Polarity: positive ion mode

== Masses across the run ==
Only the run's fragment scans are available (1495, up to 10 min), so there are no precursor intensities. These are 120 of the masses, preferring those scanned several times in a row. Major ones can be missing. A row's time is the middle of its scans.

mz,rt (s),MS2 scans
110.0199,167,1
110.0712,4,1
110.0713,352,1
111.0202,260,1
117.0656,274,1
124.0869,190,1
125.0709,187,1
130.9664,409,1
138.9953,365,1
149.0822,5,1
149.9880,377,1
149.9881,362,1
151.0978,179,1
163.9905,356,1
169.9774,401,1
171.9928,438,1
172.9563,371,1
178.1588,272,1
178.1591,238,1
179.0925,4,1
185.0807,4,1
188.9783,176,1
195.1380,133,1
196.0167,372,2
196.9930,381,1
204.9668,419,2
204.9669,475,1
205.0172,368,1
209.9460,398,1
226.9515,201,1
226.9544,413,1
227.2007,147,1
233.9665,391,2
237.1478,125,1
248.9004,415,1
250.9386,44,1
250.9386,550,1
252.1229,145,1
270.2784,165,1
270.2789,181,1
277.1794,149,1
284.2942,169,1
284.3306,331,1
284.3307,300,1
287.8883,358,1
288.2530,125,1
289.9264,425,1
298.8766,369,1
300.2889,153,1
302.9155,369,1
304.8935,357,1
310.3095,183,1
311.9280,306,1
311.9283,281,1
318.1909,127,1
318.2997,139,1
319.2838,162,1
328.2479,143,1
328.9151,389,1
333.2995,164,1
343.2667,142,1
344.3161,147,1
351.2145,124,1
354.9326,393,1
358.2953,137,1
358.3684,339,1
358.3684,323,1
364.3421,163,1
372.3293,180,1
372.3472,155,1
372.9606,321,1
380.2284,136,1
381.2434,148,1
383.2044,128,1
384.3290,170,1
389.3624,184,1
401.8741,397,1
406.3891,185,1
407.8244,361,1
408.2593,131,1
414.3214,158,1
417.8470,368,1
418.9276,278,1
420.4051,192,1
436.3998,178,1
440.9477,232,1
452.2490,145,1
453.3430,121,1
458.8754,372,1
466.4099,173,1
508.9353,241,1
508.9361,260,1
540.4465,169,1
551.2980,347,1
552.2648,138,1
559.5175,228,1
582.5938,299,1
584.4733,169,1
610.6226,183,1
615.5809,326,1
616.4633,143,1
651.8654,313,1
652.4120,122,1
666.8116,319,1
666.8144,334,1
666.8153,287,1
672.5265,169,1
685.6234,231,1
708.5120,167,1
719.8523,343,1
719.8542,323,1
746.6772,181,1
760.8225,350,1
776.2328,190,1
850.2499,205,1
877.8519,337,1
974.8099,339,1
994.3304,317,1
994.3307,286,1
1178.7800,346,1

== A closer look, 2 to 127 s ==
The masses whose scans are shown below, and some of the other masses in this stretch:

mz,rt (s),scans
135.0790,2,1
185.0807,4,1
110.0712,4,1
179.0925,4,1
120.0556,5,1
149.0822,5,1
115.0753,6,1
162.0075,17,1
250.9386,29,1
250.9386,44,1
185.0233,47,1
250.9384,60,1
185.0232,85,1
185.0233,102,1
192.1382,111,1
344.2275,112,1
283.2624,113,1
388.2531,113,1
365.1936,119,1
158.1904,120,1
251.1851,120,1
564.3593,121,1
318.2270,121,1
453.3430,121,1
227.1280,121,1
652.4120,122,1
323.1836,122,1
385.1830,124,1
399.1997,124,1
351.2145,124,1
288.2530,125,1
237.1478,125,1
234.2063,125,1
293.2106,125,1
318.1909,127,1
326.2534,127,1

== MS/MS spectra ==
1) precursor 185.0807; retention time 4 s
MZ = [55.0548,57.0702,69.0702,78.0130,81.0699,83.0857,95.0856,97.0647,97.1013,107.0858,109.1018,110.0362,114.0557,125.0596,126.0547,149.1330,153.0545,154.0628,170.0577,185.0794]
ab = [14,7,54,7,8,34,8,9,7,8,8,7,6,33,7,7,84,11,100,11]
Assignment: Ion C9H13O4+, likely [M+H]+ of C9H12O4; structure open.
Peak formulas, by exact mass: 55.0548 = C4H7+; 57.0702 = C4H9+; 69.0702 = C5H9+; 81.0699 = C6H9+; 83.0857 = C6H11+; 95.0856 = C7H11+ loss of C2H2O4; 97.0647 = C6H9O+ loss of C3H4O3; 97.1013 = C7H13+ loss of C2O4; 107.0858 = C8H11+ loss of CH2O4; 125.0596 = C7H9O2+ loss of C2H4O2; 153.0545 = C8H9O3+ loss of CH4O; 154.0628 = C8H10O3+•; 170.0577 = C8H10O4+•; 185.0794 = precursor

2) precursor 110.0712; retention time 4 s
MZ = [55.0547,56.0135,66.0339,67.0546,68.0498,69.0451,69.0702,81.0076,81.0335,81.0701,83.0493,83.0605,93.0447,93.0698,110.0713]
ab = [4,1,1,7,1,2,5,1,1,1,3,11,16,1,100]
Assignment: The ion is C5H8N3+.
Peak formulas, by exact mass: 55.0547 = C4H7+ loss of CHN3; 66.0339 = C4H4N+ loss of CH4N2; 68.0498 = C4H6N+ loss of CH2N2; 69.0451 = C3H5N2+ loss of C2H3N; 83.0605 = C4H7N2+ loss of HCN; 93.0447 = C5H5N2+ loss of NH3; 110.0713 = precursor

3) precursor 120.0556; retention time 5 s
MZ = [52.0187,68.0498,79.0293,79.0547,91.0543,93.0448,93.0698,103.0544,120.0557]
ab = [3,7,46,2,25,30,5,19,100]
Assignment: The ion is C6H6N3+.
Peak formulas, by exact mass: 52.0187 = C3H2N+ loss of C3H4N2; 79.0293 = C4H3N2+ loss of C2H3N; 93.0448 = C5H5N2+ loss of HCN; 120.0557 = precursor

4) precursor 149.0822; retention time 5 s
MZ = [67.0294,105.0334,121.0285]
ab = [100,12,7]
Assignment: Best ion formula, uncertain: C7H9N4+. This spectrum alone may not be enough to confirm it.
Peak formulas, by exact mass: 67.0294 = C3H3N2+ loss of C4H6N2
Ranked candidates for C7H8N4 [M+H]+: (2,6-dimethylpyrimidin-4-yl)cyanamide, Cc1cc(NC#N)nc(C)n1 (29%); 5,7-dimethyl-[1,2,4]triazolo[1,5-a]pyrimidine, Cc1cc(C)n2ncnc2n1 (6%); (4,6-Dimethylpyrimidin-2-yl)cyanamide, Cc1cc(C)nc(NC#N)n1 (4%); other (61%)

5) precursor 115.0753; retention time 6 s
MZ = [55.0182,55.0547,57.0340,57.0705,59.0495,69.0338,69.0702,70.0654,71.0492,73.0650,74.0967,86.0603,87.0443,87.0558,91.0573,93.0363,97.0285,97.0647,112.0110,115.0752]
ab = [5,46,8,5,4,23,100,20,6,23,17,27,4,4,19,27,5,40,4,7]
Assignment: Neutral losses: H2O to 97.0647, C2H2O to 73.0650, CH2O2 to 69.0702, C2H4O2 to 55.0547. Low-mass fragments fit 86.0603 C4H8NO+, 70.0654 C4H8N+, 69.0702 C5H9+, 57.0340 C3H5O+, 55.0547 C4H7+, 55.0182 C3H3O+.

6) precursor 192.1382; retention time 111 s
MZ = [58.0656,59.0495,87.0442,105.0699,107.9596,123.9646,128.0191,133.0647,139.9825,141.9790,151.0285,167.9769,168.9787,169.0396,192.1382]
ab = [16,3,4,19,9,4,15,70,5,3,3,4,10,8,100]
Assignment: Best ion formula, uncertain: C12H18NO+. A better scan would help confirm this.
Peak formulas, by exact mass: 58.0656 = C3H8N+; 59.0495 = C3H7O+; 105.0699 = C8H9+ loss of C4H9NO; 133.0647 = C9H9O+ loss of C3H9N; 192.1382 = precursor

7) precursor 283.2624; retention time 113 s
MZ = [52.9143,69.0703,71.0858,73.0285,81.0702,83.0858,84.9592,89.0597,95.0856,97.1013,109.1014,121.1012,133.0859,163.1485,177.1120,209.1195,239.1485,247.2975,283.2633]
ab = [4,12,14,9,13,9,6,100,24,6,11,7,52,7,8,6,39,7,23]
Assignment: The ion is C18H35O2+.
Peak formulas, by exact mass: 69.0703 = C5H9+; 71.0858 = C5H11+; 73.0285 = C3H5O2+; 81.0702 = C6H9+; 83.0858 = C6H11+; 95.0856 = C7H11+; 97.1013 = C7H13+; 109.1014 = C8H13+; 121.1012 = C9H13+; 283.2633 = precursor

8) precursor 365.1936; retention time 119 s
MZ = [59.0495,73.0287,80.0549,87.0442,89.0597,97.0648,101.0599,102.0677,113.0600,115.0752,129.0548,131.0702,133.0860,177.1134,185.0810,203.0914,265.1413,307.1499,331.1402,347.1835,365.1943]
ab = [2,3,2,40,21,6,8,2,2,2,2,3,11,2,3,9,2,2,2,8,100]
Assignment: Neutral losses: H2O to 347.1835. Formula candidates: C20H29O6+ 0.67; C15H29N2O8+ 0.13; C18H30NaO6+ 0.12. If right, neutral C20H28O6, [M+H]+. Assuming C20H29O6+: peaks explained: 347.1835 C20H27O5+, 203.0914 C9H15O5+, 185.0810 C9H13O4+, 177.1134 C8H17O4+, 133.0860 C6H13O3+, 131.0702 C6H11O3+, 129.0548 C6H9O3+, 115.0752 C6H11O2+, 113.0600 C6H9O2+, 101.0599 C5H9O2+, 97.0648 C6H9O+, 89.0597 C4H9O2+, 87.0442 C4H7O2+, 73.0287 C3H5O2+, 59.0495 C3H7O+.

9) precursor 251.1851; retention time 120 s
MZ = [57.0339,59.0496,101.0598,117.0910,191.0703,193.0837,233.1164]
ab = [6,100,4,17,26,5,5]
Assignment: Ion C12H27O5+, likely [M+H]+ of C12H26O5; structure open. Likely class: Organooxygen compounds.
Peak formulas, by exact mass: 57.0339 = C3H5O+; 59.0496 = C3H7O+; 101.0598 = C5H9O2+; 117.0910 = C6H13O2+
Ranked candidates for C12H26O5 [M+H]+: Tetrapropylene glycol, CC(O)COC(C)COC(C)COC(C)CO (48%); CC(O)COCC(C)OC(C)COCC(C)O (5%); 1-[2-[2-(2-hydroxypropoxy)propoxy]propoxy]propan-2-ol, CC(O)COCC(C)OCC(C)OCC(C)O (4%); CC(O)COC(C)COCC(C)OCC(C)O (4%); other (39%)

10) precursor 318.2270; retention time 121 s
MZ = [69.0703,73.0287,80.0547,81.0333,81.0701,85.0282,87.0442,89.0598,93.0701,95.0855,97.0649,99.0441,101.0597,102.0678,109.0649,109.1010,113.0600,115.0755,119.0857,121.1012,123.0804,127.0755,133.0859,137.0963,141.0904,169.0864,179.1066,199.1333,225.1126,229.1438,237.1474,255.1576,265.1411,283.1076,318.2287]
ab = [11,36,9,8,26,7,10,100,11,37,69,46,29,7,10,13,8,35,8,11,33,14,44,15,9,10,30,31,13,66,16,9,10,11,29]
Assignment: Best ion formula, uncertain: C16H32NO5+. This spectrum alone may not be enough to confirm it.
Peak formulas, by exact mass: 69.0703 = C5H9+; 73.0287 = C3H5O2+; 81.0333 = C5H5O+; 81.0701 = C6H9+; 85.0282 = C4H5O2+; 87.0442 = C4H7O2+; 89.0598 = C4H9O2+; 93.0701 = C7H9+; 95.0855 = C7H11+; 97.0649 = C6H9O+; 99.0441 = C5H7O2+; 101.0597 = C5H9O2+; 109.0649 = C7H9O+; 109.1010 = C8H13+; 113.0600 = C6H9O2+; 115.0755 = C6H11O2+; 119.0857 = C9H11+; 121.1012 = C9H13+; 123.0804 = C8H11O+; 127.0755 = C7H11O2+; 133.0859 = C6H13O3+; 137.0963 = C9H13O+; 141.0904 = C8H13O2+; 169.0864 = C9H13O3+; 199.1333 = C11H19O3+; 229.1438 = C12H21O4+ loss of C4H11NO; 237.1474 = C14H21O3+; 255.1576 = C14H23O4+; 318.2287 = precursor

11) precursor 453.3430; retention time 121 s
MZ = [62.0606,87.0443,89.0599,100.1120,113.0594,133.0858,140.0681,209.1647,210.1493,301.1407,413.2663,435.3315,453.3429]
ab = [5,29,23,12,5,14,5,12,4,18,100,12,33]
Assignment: The ion is C24H45N4O4+. A better scan would help confirm this.

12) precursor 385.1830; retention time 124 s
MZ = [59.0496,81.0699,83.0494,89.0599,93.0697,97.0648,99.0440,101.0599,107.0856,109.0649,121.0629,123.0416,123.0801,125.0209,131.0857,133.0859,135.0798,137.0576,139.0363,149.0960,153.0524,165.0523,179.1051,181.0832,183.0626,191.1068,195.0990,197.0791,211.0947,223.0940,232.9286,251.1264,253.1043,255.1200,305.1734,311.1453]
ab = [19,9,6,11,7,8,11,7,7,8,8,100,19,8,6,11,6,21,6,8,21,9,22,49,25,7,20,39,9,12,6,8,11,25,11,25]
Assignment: Low-mass fragments fit 131.0857 C10H11+, 107.0856 C8H11+, 93.0697 C7H9+, 89.0599 C4H9O2+, 81.0699 C6H9+, 59.0496 C3H7O+. Formula candidates: C17H30NaO8+ 0.14.

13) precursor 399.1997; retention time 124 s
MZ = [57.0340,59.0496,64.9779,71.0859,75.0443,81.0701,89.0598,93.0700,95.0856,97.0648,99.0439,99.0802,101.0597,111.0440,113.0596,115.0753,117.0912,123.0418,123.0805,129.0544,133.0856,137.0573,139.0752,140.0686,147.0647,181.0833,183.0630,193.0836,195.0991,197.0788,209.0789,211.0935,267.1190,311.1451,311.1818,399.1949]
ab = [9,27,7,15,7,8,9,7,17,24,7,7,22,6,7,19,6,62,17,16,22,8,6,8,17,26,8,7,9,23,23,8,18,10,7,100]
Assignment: Low-mass fragments fit 95.0856 C7H11+, 93.0700 C7H9+, 89.0598 C4H9O2+, 81.0701 C6H9+, 75.0443 C3H7O2+, 71.0859 C5H11+, 59.0496 C3H7O+, 57.0340 C3H5O+. Formula candidates: C18H32NaO8+ 0.10.

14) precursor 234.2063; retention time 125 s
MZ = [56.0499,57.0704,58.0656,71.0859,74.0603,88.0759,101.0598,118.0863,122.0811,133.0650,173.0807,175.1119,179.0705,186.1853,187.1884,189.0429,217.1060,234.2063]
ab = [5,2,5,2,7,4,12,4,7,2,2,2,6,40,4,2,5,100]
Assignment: Ion C12H28NO3+, likely [M+H]+ of C12H27NO3; structure open. Likely class: Organonitrogen compounds.
Peak formulas, by exact mass: 56.0499 = C3H6N+; 57.0704 = C4H9+; 58.0656 = C3H8N+; 71.0859 = C5H11+; 74.0603 = C3H8NO+; 88.0759 = C4H10NO+; 101.0598 = C5H9O2+; 118.0863 = C5H12NO2+; 122.0811 = C4H12NO3+; 186.1853 = C11H24NO+ loss of CH4O2; 234.2063 = precursor
Ranked candidates for C12H27NO3 [M+H]+: N,N-bis(2-hydroxyethyl)octan-1-amine oxide, CCCCCCCC[N+]([O-])(CCO)CCO (52%); CCCCC(CC)C[N+]([O-])(CCO)CCO (in silico) (3%); other (45%)

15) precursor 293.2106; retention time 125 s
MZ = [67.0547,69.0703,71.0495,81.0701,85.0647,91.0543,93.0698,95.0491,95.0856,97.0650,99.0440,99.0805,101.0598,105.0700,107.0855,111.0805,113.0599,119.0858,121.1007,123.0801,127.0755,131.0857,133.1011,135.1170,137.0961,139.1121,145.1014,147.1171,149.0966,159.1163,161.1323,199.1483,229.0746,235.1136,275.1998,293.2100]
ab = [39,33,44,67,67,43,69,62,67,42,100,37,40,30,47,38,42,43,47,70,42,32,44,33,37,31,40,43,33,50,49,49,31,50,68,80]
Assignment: The ion is C18H29O3+.
Peak formulas, by exact mass: 67.0547 = C5H7+; 69.0703 = C5H9+; 71.0495 = C4H7O+; 81.0701 = C6H9+; 85.0647 = C5H9O+; 91.0543 = C7H7+; 93.0698 = C7H9+; 95.0491 = C6H7O+; 95.0856 = C7H11+; 97.0650 = C6H9O+; 99.0440 = C5H7O2+; 99.0805 = C6H11O+; 101.0598 = C5H9O2+; 105.0700 = C8H9+; 107.0855 = C8H11+; 111.0805 = C7H11O+; 113.0599 = C6H9O2+; 119.0858 = C9H11+; 121.1007 = C9H13+; 123.0801 = C8H11O+; 127.0755 = C7H11O2+; 131.0857 = C10H11+; 133.1011 = C10H13+; 135.1170 = C10H15+; 137.0961 = C9H13O+; 139.1121 = C9H15O+; 145.1014 = C11H13+; 147.1171 = C11H15+; 149.0966 = C10H13O+; 159.1163 = C12H15+; 161.1323 = C12H17+; 199.1483 = C15H19+; 275.1998 = C18H27O2+ loss of H2O; 293.2100 = precursor

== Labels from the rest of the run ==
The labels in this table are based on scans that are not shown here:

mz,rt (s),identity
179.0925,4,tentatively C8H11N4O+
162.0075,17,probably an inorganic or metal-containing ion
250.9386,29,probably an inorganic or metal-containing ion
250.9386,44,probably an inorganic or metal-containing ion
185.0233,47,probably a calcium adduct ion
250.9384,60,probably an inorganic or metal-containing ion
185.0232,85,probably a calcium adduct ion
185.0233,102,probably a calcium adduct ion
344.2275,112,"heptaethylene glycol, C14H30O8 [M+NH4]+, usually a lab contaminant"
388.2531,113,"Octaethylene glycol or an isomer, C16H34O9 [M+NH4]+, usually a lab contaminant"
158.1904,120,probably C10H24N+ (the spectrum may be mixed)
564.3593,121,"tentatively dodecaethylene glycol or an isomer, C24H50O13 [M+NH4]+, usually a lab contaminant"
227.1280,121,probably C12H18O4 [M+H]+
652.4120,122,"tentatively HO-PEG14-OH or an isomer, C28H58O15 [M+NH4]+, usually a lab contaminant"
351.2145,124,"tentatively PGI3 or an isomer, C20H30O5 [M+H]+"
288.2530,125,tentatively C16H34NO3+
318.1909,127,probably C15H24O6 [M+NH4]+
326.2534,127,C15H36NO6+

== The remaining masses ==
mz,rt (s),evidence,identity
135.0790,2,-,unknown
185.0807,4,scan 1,probably C9H12O4 [M+H]+
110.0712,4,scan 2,C5H8N3+
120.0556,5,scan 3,C6H6N3+
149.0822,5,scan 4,tentatively C7H9N4+
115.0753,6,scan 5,unknown
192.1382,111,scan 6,tentatively C12H18NO+
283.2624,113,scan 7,C18H35O2+
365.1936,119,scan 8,unknown
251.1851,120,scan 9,probably C12H26O5 [M+H]+
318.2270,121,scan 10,tentatively C16H32NO5+
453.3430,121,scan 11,probably C24H45N4O4+
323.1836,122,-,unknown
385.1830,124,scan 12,unknown
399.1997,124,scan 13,unknown
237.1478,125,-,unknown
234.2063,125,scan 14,probably C12H27NO3 [M+H]+
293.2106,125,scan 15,C18H29O3+